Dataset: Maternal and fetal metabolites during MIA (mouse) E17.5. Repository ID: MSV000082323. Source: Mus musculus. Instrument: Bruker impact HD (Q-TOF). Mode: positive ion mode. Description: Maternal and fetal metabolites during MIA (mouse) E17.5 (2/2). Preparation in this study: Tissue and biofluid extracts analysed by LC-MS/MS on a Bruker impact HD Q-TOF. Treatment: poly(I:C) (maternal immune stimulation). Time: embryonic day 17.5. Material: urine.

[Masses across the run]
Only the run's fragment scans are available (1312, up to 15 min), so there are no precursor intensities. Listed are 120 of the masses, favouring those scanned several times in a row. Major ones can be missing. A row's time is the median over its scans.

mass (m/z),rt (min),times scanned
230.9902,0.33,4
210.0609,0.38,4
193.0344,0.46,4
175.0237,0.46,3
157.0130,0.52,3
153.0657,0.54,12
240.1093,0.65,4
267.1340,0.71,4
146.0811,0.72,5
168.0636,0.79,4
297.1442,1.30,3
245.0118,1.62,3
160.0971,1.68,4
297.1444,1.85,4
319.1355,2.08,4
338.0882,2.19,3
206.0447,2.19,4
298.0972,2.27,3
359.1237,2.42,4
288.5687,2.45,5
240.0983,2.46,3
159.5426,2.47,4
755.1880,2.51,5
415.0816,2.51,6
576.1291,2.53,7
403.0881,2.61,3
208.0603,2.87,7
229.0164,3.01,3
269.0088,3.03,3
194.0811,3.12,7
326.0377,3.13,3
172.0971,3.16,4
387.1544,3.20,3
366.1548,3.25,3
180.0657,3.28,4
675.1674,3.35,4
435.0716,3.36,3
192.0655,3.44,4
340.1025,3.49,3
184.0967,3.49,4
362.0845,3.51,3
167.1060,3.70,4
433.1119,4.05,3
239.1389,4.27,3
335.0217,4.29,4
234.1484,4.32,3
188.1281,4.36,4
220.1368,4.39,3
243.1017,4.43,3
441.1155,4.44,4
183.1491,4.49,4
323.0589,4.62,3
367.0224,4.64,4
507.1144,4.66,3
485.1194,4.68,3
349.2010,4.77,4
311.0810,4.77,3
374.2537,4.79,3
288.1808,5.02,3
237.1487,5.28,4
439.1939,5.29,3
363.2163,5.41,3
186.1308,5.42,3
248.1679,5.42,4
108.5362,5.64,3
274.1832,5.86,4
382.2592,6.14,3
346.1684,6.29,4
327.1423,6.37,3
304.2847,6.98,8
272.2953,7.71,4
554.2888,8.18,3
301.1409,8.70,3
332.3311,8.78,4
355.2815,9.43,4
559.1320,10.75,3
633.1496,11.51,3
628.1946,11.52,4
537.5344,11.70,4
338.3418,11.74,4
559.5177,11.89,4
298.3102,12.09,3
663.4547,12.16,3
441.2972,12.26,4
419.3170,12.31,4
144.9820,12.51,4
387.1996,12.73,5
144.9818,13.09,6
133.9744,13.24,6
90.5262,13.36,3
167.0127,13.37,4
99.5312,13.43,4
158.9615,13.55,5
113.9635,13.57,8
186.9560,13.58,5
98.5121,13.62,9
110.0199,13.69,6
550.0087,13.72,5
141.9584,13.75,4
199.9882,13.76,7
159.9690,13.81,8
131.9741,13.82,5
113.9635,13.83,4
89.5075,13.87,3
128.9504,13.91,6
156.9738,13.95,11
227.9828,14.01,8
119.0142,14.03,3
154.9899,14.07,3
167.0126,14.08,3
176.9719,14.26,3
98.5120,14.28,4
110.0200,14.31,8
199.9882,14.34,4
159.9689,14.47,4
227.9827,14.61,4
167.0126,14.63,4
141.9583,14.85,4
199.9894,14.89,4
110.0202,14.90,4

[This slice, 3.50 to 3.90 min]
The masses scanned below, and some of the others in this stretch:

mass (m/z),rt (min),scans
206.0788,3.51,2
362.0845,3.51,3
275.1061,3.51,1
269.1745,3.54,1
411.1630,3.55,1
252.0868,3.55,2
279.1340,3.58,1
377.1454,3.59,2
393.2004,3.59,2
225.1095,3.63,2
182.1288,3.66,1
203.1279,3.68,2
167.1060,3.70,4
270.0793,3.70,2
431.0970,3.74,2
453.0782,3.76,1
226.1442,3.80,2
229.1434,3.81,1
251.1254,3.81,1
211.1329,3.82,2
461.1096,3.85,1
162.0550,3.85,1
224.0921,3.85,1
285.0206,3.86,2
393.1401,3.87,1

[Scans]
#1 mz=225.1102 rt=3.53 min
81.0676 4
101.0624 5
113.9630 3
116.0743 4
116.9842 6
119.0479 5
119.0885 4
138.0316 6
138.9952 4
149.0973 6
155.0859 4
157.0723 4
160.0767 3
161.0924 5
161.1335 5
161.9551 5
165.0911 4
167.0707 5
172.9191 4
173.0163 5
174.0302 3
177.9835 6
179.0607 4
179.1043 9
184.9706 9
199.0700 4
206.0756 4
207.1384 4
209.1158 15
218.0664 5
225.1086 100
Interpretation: Ion formula probably C10H18NaO4+.

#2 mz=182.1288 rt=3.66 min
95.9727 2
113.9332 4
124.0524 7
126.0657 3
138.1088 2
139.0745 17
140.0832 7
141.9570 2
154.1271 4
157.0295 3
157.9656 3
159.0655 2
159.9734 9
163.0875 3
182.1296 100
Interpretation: Ion formula probably C9H16N3O+. The call may need more than this one scan.

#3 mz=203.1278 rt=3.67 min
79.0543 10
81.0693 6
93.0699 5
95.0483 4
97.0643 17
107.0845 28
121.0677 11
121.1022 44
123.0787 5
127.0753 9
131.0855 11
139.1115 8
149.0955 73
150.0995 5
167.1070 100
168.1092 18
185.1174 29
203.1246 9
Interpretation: Ion C10H19O4+, likely [M+H]+ of C10H18O4; structure open.
Assigned peaks:
  m/z 79.0543 C6H7+
  m/z 81.0693 C6H9+
  m/z 93.0699 C7H9+
  m/z 95.0483 C6H7O+
  m/z 97.0643 C6H9O+
  m/z 107.0845 C8H11+
  m/z 121.1022 C9H13+
  m/z 127.0753 C7H11O2+
  m/z 131.0855 C10H11+
  m/z 139.1115 C9H15O+
  m/z 149.0955 C10H13O+
  m/z 167.1070 C10H15O2+
  m/z 185.1174 C10H17O3+

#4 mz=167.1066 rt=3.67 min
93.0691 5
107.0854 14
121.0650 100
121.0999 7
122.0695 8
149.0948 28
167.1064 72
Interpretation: Appears at about the same time as scan 3, and together they fit one molecule, C10H18O4, as [M+H]+ there and [M+H-2H2O]+ here. That would make the ion C10H15O2+.
Assigned peaks:
  m/z 93.0691 C7H9+
  m/z 107.0854 C8H11+
  m/z 121.0650 C8H9O+
  m/z 121.0999 C9H13+
  m/z 149.0948 C10H13O+
  m/z 167.1064 C10H15O2+ (precursor)

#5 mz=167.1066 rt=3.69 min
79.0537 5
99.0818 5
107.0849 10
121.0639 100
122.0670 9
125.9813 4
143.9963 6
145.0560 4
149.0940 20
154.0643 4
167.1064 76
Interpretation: Appears at about the same time as scan 3, and the two masses fit one molecule, C10H18O4, as [M+H]+ there and [M+H-2H2O]+ here. That would make the ion C10H15O2+.
Assigned peaks:
  m/z 79.0537 C6H7+
  m/z 99.0818 C6H11O+
  m/z 107.0849 C8H11+
  m/z 121.0639 C8H9O+
  m/z 167.1064 C10H15O2+ (precursor)

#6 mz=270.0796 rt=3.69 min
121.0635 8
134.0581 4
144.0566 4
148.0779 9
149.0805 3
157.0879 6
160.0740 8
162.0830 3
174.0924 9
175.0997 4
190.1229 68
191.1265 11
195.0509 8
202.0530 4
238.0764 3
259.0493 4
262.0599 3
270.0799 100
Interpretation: Precursor loses SO3 to 190.1229. Candidate ion formulas, none certain: C12H16NO4S+, score 0.61. The first would be C12H15NO4S as [M+H]+. If C12H16NO4S+: assigned product ions: 202.0530 C8H12NO3S+, 190.1229 C12H16NO+, 174.0924 C11H12NO+, 121.0635 C8H9O+. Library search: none.

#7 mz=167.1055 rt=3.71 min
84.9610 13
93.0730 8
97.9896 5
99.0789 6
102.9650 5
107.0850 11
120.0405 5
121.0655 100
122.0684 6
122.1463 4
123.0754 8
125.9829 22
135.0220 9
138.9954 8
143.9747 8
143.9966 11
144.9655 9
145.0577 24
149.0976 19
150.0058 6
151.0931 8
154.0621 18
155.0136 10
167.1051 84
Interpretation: Comes out with scan 3, and together they fit one molecule, C10H18O4, as [M+H]+ there and [M+H-2H2O]+ here. The ion is then C10H15O2+.
Assigned peaks:
  m/z 107.0850 C8H11+
  m/z 121.0655 C8H9O+
  m/z 167.1051 C10H15O2+ (precursor)

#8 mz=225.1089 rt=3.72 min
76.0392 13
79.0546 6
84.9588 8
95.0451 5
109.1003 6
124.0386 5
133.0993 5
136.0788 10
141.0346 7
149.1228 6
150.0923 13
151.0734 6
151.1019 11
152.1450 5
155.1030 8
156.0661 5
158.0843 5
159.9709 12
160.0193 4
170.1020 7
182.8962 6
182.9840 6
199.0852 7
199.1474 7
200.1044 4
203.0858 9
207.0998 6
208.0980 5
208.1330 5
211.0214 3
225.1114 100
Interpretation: Appears at about the same time as scan 3, and the two masses fit one molecule, C10H18O4, as [M+H]+ there and [M+Na]+ here. So this ion is probably C10H18NaO4+.

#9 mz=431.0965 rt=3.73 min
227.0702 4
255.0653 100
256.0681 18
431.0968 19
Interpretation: Ion C21H19O10+, likely [M+H]+ of C21H18O10; structure open.
Chance of each structure for C21H18O10 [M+H]+:
  daidzein-7-o-glucuronide, O=C(O)C1OC(Oc2ccc3c(=O)c(-c4ccc(O)cc4)coc3c2)C(O)C(O)C1O: 0.49
  Daidzein 4'-O-glucuronide, O=C(O)C1OC(Oc2ccc(-c3coc4cc(O)ccc4c3=O)cc2)C(O)C(O)C1O: 0.06
  none of these: 0.45
Assigned peaks:
  m/z 227.0702 C14H11O3+
  m/z 255.0653 C15H11O4+
  m/z 431.0968 C21H19O10+ (precursor)

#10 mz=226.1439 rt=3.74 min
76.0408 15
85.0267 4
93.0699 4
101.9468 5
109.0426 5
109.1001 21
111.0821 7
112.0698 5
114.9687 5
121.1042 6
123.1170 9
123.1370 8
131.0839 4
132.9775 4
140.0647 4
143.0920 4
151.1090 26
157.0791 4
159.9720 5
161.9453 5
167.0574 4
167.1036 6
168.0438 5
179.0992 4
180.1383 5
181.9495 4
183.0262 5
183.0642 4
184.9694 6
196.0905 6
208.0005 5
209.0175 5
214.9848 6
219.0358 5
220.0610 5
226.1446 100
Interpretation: The ion is C12H20NO3+.

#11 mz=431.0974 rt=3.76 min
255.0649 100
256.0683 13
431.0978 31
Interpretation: Ion C21H19O10+, likely [M+H]+ of C21H18O10; structure open. Class: Isoflavonoids.
Chance of each structure for C21H18O10 [M+H]+:
  daidzein-7-o-glucuronide, O=C(O)C1OC(Oc2ccc3c(=O)c(-c4ccc(O)cc4)coc3c2)C(O)C(O)C1O: 0.49
  Daidzein 4'-O-glucuronide, O=C(O)C1OC(Oc2ccc(-c3coc4cc(O)ccc4c3=O)cc2)C(O)C(O)C1O: 0.06
  none of these: 0.45
Assigned peaks:
  m/z 255.0649 C15H11O4+
  m/z 431.0978 C21H19O10+ (precursor)

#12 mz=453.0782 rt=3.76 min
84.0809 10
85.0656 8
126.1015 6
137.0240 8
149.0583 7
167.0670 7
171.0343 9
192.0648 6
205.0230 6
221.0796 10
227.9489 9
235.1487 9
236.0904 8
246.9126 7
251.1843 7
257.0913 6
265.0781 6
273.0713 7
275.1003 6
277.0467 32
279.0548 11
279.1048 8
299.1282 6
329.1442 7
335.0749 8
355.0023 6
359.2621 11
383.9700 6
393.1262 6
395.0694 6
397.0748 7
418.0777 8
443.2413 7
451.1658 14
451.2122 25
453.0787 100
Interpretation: Appears at about the same time as scan 9, and together they fit one molecule, C21H18O10, as [M+H]+ there and [M+Na]+ here. Going by this scan only: Precursor loses C6H8O6 to 277.0467. No formula scored well. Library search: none.

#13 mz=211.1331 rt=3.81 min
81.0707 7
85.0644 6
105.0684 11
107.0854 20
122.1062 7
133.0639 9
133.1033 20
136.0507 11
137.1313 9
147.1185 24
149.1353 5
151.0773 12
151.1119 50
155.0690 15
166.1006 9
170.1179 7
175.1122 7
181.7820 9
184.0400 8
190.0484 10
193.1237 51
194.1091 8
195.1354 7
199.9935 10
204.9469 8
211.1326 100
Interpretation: Ion C12H19O3+, likely [M+H]+ of C12H18O3; structure open.
Chance of each structure for C12H18O3 [M+H]+:
  Jasmonic acid, CCC=CCC1C(=O)CCC1CC(=O)O: 0.10
  none of these: 0.90
Assigned peaks:
  m/z 81.0707 C6H9+
  m/z 85.0644 C5H9O+
  m/z 107.0854 C8H11+
  m/z 133.0639 C9H9O+
  m/z 137.1313 C10H17+
  m/z 151.1119 C10H15O+
  m/z 155.0690 C8H11O3+
  m/z 175.1122 C12H15O+
  m/z 193.1237 C12H17O2+
  m/z 211.1326 C12H19O3+ (precursor)

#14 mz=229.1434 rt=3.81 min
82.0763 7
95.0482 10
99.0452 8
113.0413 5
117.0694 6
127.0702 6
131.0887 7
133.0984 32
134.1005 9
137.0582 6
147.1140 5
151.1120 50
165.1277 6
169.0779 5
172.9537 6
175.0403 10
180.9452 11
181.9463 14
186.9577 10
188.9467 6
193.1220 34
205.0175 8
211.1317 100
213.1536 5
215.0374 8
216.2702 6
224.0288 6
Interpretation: Ion C12H21O4+, likely [M+H]+ of C12H20O4; structure open. This scan alone may not settle the call.
Assigned peaks:
  m/z 95.0482 C6H7O+
  m/z 99.0452 C5H7O2+
  m/z 117.0694 C9H9+
  m/z 151.1120 C10H15O+
  m/z 165.1277 C11H17O+
  m/z 193.1220 C12H17O2+
  m/z 211.1317 C12H19O3+

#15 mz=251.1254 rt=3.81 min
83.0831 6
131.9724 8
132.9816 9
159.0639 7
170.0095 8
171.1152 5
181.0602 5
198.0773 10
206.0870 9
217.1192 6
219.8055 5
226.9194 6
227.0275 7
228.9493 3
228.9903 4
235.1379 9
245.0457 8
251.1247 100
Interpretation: Comes out with scan 14, and together they fit one molecule, C12H20O4, as [M+H]+ there and [M+Na]+ here. The ion is then C12H20NaO4+.

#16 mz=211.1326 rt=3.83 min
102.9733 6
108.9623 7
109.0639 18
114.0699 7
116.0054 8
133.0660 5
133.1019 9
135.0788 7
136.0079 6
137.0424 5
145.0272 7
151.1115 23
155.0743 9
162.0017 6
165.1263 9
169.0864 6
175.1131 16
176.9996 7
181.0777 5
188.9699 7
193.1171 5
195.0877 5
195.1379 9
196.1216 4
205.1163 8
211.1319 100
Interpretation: Ion C12H19O3+, likely [M+H]+ of C12H18O3; structure open.

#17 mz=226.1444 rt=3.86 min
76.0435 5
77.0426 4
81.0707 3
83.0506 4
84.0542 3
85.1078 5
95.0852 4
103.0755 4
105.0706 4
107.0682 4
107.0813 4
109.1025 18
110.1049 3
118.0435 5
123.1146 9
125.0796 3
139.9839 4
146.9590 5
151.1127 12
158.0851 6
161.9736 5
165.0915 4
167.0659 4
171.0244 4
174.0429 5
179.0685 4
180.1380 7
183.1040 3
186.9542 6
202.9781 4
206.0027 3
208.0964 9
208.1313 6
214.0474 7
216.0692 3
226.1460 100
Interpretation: The ion is C12H20NO3+.

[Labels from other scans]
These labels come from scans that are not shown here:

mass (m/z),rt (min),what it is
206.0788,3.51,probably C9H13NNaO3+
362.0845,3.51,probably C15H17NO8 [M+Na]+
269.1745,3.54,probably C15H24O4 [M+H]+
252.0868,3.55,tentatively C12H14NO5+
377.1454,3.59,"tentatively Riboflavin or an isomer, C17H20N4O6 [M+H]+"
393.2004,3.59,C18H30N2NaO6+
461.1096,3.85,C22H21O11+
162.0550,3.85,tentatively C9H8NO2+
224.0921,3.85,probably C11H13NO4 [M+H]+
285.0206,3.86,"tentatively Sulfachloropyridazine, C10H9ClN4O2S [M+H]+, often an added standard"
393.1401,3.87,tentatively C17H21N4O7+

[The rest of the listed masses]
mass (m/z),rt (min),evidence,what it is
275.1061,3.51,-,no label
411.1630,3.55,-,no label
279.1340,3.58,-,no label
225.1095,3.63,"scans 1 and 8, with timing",probably [M+Na]+ of the molecule that gives 203.1279 (C10H18O4)
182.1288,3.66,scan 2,tentatively C9H16N3O+
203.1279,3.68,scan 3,probably C10H18O4 [M+H]+
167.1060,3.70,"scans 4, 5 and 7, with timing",probably [M+H-2H2O]+ of the molecule that gives 203.1279 (C10H18O4)
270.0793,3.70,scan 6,no label
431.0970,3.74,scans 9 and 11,probably C21H18O10 [M+H]+
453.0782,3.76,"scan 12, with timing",probably [M+Na]+ of the molecule that gives 431.0970 (C21H18O10)
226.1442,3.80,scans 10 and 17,probably C12H20NO3+
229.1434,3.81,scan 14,probably C12H20O4 [M+H]+
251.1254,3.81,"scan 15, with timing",probably [M+Na]+ of the molecule that gives 229.1434 (C12H20O4)
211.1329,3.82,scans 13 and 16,probably C12H18O3 [M+H]+

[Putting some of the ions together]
- At 3.68 min, 3 masses probably come from one molecule, C10H18O4: 203.1279 [M+H]+, 225.1095 [M+Na]+ and 167.1060 [M+H-2H2O]+.
- At 3.74 min, 2 masses probably come from one molecule, C21H18O10: 431.0970 [M+H]+ and 453.0782 [M+Na]+.
- At 3.81 min, 2 masses probably come from one molecule, C12H20O4: 229.1434 [M+H]+ and 251.1254 [M+Na]+.